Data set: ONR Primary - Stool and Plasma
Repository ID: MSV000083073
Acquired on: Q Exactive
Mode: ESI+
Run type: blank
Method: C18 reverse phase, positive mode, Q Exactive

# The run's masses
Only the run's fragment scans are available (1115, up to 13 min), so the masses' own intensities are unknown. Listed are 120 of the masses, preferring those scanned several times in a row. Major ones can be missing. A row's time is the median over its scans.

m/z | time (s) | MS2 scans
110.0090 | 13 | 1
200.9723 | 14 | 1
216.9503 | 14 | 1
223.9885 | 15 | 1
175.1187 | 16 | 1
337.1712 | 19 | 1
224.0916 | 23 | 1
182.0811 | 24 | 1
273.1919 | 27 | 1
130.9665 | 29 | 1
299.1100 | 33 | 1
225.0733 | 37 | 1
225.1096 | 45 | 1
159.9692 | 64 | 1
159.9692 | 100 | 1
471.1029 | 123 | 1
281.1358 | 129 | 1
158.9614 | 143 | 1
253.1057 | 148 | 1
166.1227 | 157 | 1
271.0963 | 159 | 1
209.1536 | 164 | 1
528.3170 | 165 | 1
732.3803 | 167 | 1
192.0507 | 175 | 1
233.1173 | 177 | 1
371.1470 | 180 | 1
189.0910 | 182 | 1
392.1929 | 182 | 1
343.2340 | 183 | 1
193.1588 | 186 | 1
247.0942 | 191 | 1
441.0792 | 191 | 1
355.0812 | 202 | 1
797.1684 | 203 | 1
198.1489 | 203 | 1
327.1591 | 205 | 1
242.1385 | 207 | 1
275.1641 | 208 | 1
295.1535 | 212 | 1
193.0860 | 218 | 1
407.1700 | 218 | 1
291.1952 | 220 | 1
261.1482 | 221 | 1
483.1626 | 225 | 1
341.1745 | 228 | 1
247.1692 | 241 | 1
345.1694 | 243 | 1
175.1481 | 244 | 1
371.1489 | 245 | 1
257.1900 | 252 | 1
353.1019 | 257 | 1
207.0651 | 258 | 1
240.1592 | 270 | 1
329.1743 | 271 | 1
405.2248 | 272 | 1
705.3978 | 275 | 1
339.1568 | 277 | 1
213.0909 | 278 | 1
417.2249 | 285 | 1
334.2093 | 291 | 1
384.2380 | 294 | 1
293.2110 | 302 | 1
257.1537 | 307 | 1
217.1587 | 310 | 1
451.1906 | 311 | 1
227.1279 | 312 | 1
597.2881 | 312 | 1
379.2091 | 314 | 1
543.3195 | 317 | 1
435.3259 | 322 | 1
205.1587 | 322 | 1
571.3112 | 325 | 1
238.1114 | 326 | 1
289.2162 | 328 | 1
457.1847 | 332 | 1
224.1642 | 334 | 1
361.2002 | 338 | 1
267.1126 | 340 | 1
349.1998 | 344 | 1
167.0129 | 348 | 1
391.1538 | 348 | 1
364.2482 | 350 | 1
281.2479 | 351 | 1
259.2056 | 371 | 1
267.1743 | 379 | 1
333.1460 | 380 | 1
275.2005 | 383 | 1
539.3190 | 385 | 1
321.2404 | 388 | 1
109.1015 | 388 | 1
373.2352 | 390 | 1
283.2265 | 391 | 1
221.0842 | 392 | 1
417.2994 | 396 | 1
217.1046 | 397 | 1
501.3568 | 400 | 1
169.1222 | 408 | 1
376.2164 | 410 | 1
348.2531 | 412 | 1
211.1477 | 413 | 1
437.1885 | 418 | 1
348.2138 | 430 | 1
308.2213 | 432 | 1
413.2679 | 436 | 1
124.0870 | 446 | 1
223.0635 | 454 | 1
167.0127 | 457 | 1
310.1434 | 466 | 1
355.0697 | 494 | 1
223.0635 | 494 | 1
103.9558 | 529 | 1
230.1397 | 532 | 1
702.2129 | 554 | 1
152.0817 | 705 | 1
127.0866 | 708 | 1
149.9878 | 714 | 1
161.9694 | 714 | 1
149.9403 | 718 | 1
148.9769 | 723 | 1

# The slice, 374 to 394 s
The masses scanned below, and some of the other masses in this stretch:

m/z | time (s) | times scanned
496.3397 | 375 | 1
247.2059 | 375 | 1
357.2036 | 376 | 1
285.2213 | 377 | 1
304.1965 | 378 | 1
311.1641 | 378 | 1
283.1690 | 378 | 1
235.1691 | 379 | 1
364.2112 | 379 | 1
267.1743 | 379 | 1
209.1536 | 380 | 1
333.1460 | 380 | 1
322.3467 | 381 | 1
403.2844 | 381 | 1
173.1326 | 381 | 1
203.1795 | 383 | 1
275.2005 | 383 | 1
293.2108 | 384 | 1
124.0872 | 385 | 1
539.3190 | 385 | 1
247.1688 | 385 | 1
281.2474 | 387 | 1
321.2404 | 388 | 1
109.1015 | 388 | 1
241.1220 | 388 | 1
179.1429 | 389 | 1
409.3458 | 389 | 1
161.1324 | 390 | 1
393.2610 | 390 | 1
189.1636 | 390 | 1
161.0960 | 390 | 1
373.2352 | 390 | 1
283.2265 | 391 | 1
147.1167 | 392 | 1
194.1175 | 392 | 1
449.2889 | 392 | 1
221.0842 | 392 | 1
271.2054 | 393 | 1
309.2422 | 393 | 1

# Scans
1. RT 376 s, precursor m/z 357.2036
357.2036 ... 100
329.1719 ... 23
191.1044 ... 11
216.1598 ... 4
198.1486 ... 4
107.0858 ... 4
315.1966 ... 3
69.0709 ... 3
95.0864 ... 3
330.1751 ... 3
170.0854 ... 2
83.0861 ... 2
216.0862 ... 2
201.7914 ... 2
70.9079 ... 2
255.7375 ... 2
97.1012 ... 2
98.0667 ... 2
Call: Ion formula probably C20H30NaO4+.

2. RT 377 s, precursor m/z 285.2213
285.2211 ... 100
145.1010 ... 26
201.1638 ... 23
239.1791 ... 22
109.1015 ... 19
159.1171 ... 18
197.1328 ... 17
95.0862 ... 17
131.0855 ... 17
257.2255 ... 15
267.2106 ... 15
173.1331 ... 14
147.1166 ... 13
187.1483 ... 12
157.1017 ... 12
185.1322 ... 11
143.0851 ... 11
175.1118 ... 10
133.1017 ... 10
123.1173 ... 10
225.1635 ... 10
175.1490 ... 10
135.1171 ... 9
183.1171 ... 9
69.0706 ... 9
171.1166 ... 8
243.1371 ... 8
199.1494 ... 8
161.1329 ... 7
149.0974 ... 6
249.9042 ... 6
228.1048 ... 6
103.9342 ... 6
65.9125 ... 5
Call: The ion is C20H29O+. (p = 1.00).
Peak assignments: 69.0706: C5H9+; 95.0862: C7H11+; 109.1015: C8H13+; 123.1173: C9H15+; 131.0855: C10H11+; 133.1017: C10H13+; 135.1171: C10H15+; 143.0851: C11H11+; 145.1010: C11H13+; 147.1166: C11H15+; 149.0974: C10H13O+; 157.1017: C12H13+; 159.1171: C12H15+; 161.1329: C12H17+; 171.1166: C13H15+; 173.1331: C13H17+; 175.1118: C12H15O+; 175.1490: C13H19+; 183.1171: C14H15+; 185.1322: C14H17+; 187.1483: C14H19+ loss of C6H10O; 197.1328: C15H17+ loss of C5H12O; 199.1494: C15H19+ loss of C5H10O; 201.1638: C15H21+ loss of C5H8O; 225.1635: C17H21+ loss of C3H8O; 239.1791: C18H23+ loss of C2H6O; 267.2106: C20H27+ loss of H2O; 285.2211: C20H29O+ precursor

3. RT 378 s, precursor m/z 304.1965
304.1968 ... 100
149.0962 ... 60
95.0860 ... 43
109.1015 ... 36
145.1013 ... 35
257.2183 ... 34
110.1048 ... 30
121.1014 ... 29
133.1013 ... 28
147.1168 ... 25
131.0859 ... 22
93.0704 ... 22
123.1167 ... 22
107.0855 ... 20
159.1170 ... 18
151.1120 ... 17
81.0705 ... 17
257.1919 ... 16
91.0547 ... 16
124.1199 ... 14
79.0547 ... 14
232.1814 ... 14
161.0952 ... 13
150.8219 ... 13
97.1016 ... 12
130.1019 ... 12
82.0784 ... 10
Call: Low-mass fragments fit 97.1016 C7H13+, 95.0860 C7H11+, 93.0704 C7H9+, 91.0547 C7H7+, 81.0705 C6H9+, 79.0547 C6H7+. Often a marker: 91.0547 (benzyl or tropylium); isomers are possible.

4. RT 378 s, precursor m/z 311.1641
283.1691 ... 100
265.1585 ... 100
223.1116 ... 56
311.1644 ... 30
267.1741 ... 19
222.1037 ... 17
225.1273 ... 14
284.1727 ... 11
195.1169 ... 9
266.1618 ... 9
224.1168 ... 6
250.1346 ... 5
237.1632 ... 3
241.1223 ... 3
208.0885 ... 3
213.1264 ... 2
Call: The ion is C20H23O3+. (p = 0.97).
Peak assignments: 195.1169: C15H15+; 222.1037: C16H14O+•; 223.1116: C16H15O+ loss of C4H8O2; 225.1273: C16H17O+ loss of C4H6O2; 265.1585: C19H21O+ loss of CH2O2; 267.1741: C19H23O+ loss of CO2; 283.1691: C19H23O2+ loss of CO; 311.1644: C20H23O3+ precursor

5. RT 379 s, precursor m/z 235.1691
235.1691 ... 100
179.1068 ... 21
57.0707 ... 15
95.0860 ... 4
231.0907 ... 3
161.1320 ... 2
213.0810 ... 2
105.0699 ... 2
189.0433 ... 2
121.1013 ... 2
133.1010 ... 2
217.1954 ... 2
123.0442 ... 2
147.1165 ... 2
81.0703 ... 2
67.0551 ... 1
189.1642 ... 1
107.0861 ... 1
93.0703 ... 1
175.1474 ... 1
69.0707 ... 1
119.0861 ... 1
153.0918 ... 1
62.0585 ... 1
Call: Likely 3,5-Ditert-butyl-4-hydroxybenzaldehyde, CC(C)(C)c1cc(C=O)cc(C(C)(C)C)c1O (C15H22O2, [M+H]+). (p = 0.81).
Possible structures for C15H22O2 [M+H]+ (probability): 0.81 3,5-Ditert-butyl-4-hydroxybenzaldehyde, CC(C)(C)c1cc(C=O)cc(C(C)(C)C)c1O; 0.06 3,5-Di-tert-butylsalicylaldehyde, CC(C)(C)c1cc(C=O)c(O)c(C(C)(C)C)c1; 0.13 not listed
Peak assignments: 57.0707: C4H9+ (piece *C(C)(C)C); 67.0551: C5H7+; 69.0707: C5H9+; 81.0703: C6H9+; 93.0703: C7H9+; 95.0860: C7H11+; 105.0699: C8H9+; 107.0861: C8H11+; 119.0861: C9H11+; 121.1013: C9H13+; 123.0442: C7H7O2+; 133.1010: C10H13+; 147.1165: C11H15+ loss of C4H8O2; 153.0918: C9H13O2+ loss of C6H10; 161.1320: C12H17+ loss of C3H6O2; 179.1068: C11H15O2+ (piece *c1cc(C=O)cc(C(C)(C)C)c1O); 189.1642: C14H21+ loss of CH2O2; 235.1691: C15H23O2+ precursor

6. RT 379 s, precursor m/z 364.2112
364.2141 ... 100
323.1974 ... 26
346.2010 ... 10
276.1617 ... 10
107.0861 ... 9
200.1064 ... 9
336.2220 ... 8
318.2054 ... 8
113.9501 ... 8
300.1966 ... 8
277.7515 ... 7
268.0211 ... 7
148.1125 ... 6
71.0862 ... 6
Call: Ion formula probably C20H30NO5+.

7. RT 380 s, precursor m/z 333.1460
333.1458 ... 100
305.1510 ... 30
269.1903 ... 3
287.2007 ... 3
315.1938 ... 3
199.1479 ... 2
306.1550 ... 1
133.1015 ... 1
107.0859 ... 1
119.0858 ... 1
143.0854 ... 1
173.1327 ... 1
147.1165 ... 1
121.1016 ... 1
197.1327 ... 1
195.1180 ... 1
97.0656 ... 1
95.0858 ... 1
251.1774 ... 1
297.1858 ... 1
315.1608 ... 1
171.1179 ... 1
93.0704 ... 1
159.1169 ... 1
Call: The ion is C20H22NaO3+. Another ion of the same compound would help confirm this. (p = 0.95).
Peak assignments: 199.1479: C15H19+; 305.1510: C19H22NaO2+ loss of CO; 333.1458: C20H22NaO3+ precursor

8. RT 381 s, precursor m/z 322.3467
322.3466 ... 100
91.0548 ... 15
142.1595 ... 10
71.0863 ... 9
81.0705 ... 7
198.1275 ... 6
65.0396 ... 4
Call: The ion is C22H44N+. (p = 0.94).
Possible structures for C22H43N [M+H]+ (probability): 0.11 N,N-bis(2-ethylhexyl)cyclohex-2-en-1-amine, CCCCC(CC)CN(CC(CC)CCCC)C1C=CCCC1; 0.09 CCCCCCC(C)CC(N)C1CC2C(C)CC(C(C)C)C2C1; 0.08 CCCC(N)C1CC2C(C)CC(C(CCC)CC(C)CC)C2C1; 0.04 6-dodecyl-1,3,3-trimethyl-6-azabicyclo[3.2.1]octane, CCCCCCCCCCCCN1CC2(C)CC1CC(C)(C)C2; 0.68 not listed
Peak assignments: 65.0396: C5H5+; 71.0863: C5H11+; 81.0705: C6H9+; 142.1595: C9H20N+; 322.3466: C22H44N+ precursor

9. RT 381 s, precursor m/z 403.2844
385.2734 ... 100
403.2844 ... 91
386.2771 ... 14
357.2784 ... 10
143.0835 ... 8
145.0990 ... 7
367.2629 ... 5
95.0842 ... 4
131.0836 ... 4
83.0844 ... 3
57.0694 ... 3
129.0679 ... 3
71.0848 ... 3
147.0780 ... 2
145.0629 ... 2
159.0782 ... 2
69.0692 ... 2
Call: Likely formula C25H38O4 ([M+H]+, ion C25H39O4+). A better scan would help confirm this. (p = 0.76).
Peak assignments: 357.2784: C24H37O2+ loss of CH2O2; 367.2629: C25H35O2+ loss of 2 H2O; 385.2734: C25H37O3+ loss of H2O; 403.2844: C25H39O4+ precursor

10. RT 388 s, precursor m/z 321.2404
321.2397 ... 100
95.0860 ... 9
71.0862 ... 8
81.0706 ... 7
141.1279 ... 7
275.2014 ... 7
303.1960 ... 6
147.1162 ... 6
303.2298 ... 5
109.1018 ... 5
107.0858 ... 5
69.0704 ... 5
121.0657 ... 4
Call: The ion is C18H34NaO3+. Another ion of the same compound would help confirm this. (p = 0.92).
Peak assignments: 69.0704: C5H9+; 71.0862: C5H11+; 81.0706: C6H9+; 95.0860: C7H11+; 107.0858: C8H11+; 109.1018: C8H13+; 121.0657: C8H9O+; 141.1279: C9H17O+; 147.1162: C11H15+; 303.2298: C18H32NaO2+ loss of H2O; 321.2397: C18H34NaO3+ precursor

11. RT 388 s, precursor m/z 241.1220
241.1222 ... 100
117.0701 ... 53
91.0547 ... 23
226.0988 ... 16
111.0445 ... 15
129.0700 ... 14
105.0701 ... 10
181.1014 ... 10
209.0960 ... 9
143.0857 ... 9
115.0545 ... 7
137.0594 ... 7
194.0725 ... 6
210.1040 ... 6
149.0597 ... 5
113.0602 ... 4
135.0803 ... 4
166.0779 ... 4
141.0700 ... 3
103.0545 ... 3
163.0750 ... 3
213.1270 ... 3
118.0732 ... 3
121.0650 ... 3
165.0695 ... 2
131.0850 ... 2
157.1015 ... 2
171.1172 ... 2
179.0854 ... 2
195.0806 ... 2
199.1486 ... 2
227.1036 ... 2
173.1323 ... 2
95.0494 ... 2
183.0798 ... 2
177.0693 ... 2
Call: The ion is C16H17O2+. (p = 1.00).
Peak assignments: 91.0547: C7H7+; 103.0545: C8H7+; 105.0701: C8H9+; 111.0445: C6H7O2+; 113.0602: C6H9O2+; 115.0545: C9H7+; 117.0701: C9H9+; 121.0650: C8H9O+; 129.0700: C10H9+; 131.0850: C10H11+; 135.0803: C9H11O+; 137.0594: C8H9O2+; 141.0700: C11H9+; 143.0857: C11H11+ loss of C5H6O2; 149.0597: C9H9O2+ loss of C7H8; 163.0750: C10H11O2+ loss of C6H6; 165.0695: C13H9+ loss of C3H8O2; 181.1014: C14H13+ loss of C2H4O2; 194.0725: C14H10O+•; 209.0960: C15H13O+ loss of CH4O; 210.1040: C15H14O+•; 213.1270: C15H17O+ loss of CO; 226.0988: C15H14O2+•; 241.1222: C16H17O2+ precursor

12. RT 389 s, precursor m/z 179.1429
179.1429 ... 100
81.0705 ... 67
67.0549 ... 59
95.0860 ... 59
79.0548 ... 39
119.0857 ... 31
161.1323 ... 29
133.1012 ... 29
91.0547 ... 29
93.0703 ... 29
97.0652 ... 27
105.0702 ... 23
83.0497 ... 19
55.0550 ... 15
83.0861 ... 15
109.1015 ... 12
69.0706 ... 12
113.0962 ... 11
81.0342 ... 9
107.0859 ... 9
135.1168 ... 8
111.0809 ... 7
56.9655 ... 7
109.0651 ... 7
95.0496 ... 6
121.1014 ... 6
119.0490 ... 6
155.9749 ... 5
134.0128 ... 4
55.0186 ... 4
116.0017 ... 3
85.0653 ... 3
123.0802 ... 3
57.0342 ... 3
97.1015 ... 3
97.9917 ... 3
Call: The ion is C12H19O+. (p = 0.99).
Peak assignments: 55.0186: C3H3O+; 55.0550: C4H7+; 57.0342: C3H5O+; 67.0549: C5H7+; 69.0706: C5H9+; 79.0548: C6H7+; 81.0342: C5H5O+ loss of C7H14; 81.0705: C6H9+ loss of C6H10O; 83.0497: C5H7O+ loss of C7H12; 83.0861: C6H11+ loss of C6H8O; 85.0653: C5H9O+ loss of C7H10; 91.0547: C7H7+ loss of C5H12O; 93.0703: C7H9+ loss of C5H10O; 95.0496: C6H7O+ loss of C6H12; 95.0860: C7H11+ loss of C5H8O; 97.0652: C6H9O+ loss of C6H10; 97.1015: C7H13+ loss of C5H6O; 105.0702: C8H9+ loss of C4H10O; 107.0859: C8H11+ loss of C4H8O; 109.0651: C7H9O+ loss of C5H10; 109.1015: C8H13+ loss of C4H6O; 111.0809: C7H11O+ loss of C5H8; 113.0962: C7H13O+ loss of C5H6; 119.0857: C9H11+ loss of C3H8O; 121.1014: C9H13+ loss of C3H6O; 123.0802: C8H11O+ loss of C4H8; 133.1012: C10H13+ loss of C2H6O; 135.1168: C10H15+ loss of C2H4O; 161.1323: C12H17+ loss of H2O; 179.1429: C12H19O+ precursor

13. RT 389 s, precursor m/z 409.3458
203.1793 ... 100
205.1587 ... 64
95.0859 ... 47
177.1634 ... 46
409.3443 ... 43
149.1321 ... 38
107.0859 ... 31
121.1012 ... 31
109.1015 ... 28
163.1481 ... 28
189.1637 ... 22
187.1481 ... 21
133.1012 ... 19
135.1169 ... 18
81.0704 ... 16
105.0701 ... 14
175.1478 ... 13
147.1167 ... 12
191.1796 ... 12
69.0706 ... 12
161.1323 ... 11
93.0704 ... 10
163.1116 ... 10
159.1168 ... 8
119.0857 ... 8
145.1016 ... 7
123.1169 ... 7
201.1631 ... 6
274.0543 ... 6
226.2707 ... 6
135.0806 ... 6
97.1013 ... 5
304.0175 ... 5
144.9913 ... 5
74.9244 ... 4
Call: The ion is C29H45O+. (p = 0.99).
Possible structures for C29H44O [M+H]+ (probability): 0.10 24-Norursa-3,12-dien-11-one, CC1=CCCC2(C)C1CCC1(C)C2C(=O)C=C2C3C(C)C(C)CCC3(C)CCC21C; 0.03 CC1(C)CCC2=C(C1)C1=CCC3C4(C)CCC(=O)C(C)(C)C4CCC3(C)C1(C)CC2 (in silico); 0.87 not listed
Peak assignments: 69.0706: C5H9+; 81.0704: C6H9+; 93.0704: C7H9+; 95.0859: C7H11+; 97.1013: C7H13+; 105.0701: C8H9+; 107.0859: C8H11+; 109.1015: C8H13+; 119.0857: C9H11+; 121.1012: C9H13+; 123.1169: C9H15+; 133.1012: C10H13+; 135.0806: C9H11O+; 135.1169: C10H15+; 145.1016: C11H13+; 147.1167: C11H15+; 149.1321: C11H17+; 159.1168: C12H15+; 161.1323: C12H17+; 163.1116: C11H15O+; 163.1481: C12H19+; 175.1478: C13H19+; 177.1634: C13H21+; 187.1481: C14H19+; 189.1637: C14H21+; 191.1796: C14H23+; 203.1793: C15H23+; 205.1587: C14H21O+; 409.3443: C29H45O+ precursor

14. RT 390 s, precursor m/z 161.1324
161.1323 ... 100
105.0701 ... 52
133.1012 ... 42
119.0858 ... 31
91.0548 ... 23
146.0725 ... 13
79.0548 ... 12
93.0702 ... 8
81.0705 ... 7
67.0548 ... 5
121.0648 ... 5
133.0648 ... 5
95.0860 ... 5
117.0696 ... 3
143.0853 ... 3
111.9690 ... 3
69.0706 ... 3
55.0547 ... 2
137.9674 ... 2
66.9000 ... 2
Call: The ion is C12H17+. (p = 0.99).
Peak assignments: 55.0547: C4H7+; 67.0548: C5H7+ loss of C7H10; 69.0706: C5H9+ loss of C7H8; 79.0548: C6H7+ loss of C6H10; 81.0705: C6H9+ loss of C6H8; 91.0548: C7H7+ loss of C5H10; 93.0702: C7H9+ loss of C5H8; 95.0860: C7H11+ loss of C5H6; 105.0701: C8H9+ loss of C4H8; 117.0696: C9H9+ loss of C3H8; 119.0858: C9H11+ loss of C3H6; 133.1012: C10H13+ loss of C2H4; 161.1323: C12H17+ precursor

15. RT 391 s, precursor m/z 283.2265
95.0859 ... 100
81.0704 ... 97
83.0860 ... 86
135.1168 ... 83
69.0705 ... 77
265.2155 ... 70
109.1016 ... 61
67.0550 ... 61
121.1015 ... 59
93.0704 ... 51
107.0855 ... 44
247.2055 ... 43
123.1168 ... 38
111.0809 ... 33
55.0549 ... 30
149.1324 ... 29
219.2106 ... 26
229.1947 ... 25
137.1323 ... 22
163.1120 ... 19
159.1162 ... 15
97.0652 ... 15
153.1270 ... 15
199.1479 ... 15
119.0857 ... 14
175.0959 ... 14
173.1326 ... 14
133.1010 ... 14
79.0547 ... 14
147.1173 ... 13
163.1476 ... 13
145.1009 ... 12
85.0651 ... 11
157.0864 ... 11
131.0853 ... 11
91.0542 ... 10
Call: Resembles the [M+H]+ spectrum of FA 18:2;O (m/z 297.2424); the precursor differs by -CH2. Formula C17H30O3, [M+H]+. Probably one CH2 fewer (demethylated form or lower homolog); the site is not known. The link is tentative.
Peak assignments: 55.0549: C4H7+; 67.0550: C5H7+; 69.0705: C5H9+; 79.0547: C6H7+; 81.0704: C6H9+; 83.0860: C6H11+; 85.0651: C5H9O+; 91.0542: C7H7+; 93.0704: C7H9+; 95.0859: C7H11+; 97.0652: C6H9O+; 107.0855: C8H11+; 109.1016: C8H13+; 111.0809: C7H11O+; 119.0857: C9H11+; 121.1015: C9H13+; 123.1168: C9H15+; 131.0853: C10H11+; 133.1010: C10H13+; 135.1168: C10H15+; 137.1323: C10H17+; 145.1009: C11H13+; 147.1173: C11H15+; 149.1324: C11H17+; 153.1270: C10H17O+; 163.1476: C12H19+; 229.1947: C17H25+ loss of 3 H2O; 247.2055: C17H27O+ loss of 2 H2O

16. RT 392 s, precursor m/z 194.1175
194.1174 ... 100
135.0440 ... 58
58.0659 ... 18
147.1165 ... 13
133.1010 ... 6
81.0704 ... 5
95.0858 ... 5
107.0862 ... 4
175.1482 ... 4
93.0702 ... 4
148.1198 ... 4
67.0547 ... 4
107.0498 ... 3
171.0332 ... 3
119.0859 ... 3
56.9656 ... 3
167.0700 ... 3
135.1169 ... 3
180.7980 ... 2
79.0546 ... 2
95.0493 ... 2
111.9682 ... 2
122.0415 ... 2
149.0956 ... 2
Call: The ion is C11H16NO2+. (p = 1.00).
Peak assignments: 58.0659: C3H8N+; 67.0547: C5H7+; 79.0546: C6H7+; 81.0704: C6H9+; 93.0702: C7H9+; 95.0858: C7H11+ loss of C4H5NO2; 107.0498: C7H7O+ loss of C4H9NO; 107.0862: C8H11+ loss of C3H5NO2; 119.0859: C9H11+ loss of C2H5NO2; 133.1010: C10H13+ loss of CH3NO2; 135.0440: C8H7O2+ loss of C3H9N; 135.1169: C10H15+ loss of CHNO2; 194.1174: C11H16NO2+ precursor

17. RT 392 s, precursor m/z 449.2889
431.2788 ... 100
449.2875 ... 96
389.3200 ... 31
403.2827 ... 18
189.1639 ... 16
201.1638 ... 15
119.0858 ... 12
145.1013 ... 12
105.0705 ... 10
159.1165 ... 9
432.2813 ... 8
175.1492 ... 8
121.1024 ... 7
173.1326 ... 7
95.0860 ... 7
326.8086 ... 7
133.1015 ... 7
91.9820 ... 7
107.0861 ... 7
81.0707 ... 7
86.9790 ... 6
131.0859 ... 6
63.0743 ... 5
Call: Precursor loses H2O to 431.2788. Low-mass fragments fit 173.1326 C13H17+, 145.1013 C11H13+, 133.1015 C10H13+, 131.0859 C10H11+, 119.0858 C9H11+, 107.0861 C8H11+, 105.0705 C8H9+, 95.0860 C7H11+.

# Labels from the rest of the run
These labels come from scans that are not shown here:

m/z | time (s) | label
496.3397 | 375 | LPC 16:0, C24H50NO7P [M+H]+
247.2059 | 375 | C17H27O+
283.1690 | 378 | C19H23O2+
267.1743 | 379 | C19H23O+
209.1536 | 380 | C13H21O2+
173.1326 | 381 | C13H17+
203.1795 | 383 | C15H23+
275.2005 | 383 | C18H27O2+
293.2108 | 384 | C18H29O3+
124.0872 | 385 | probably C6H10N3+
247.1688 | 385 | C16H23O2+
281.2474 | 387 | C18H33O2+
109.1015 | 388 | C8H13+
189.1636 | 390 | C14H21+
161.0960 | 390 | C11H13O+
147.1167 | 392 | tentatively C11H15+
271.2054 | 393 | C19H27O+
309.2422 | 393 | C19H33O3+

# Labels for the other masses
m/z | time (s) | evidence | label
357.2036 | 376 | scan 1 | tentatively C20H30NaO4+
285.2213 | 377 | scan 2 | C20H29O+
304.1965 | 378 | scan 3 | no label
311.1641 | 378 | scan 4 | C20H23O3+
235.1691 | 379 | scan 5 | likely 3,5-Ditert-butyl-4-hydroxybenzaldehyde, C15H22O2 [M+H]+, usually a lab contaminant
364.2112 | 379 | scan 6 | tentatively C20H30NO5+
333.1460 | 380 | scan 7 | probably C20H22NaO3+
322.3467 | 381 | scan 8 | C22H44N+
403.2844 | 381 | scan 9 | probably C25H38O4 [M+H]+
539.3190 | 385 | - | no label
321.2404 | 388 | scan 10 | probably C18H34NaO3+
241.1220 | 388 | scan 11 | C16H17O2+
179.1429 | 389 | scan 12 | C12H19O+
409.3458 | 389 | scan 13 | C29H45O+
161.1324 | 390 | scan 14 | C12H17+
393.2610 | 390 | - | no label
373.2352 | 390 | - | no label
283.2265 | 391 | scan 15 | probably C17H30O3 [M+H]+
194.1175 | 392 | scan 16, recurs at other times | C11H16NO2+ (perhaps background, or a peak's tail)
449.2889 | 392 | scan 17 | no label
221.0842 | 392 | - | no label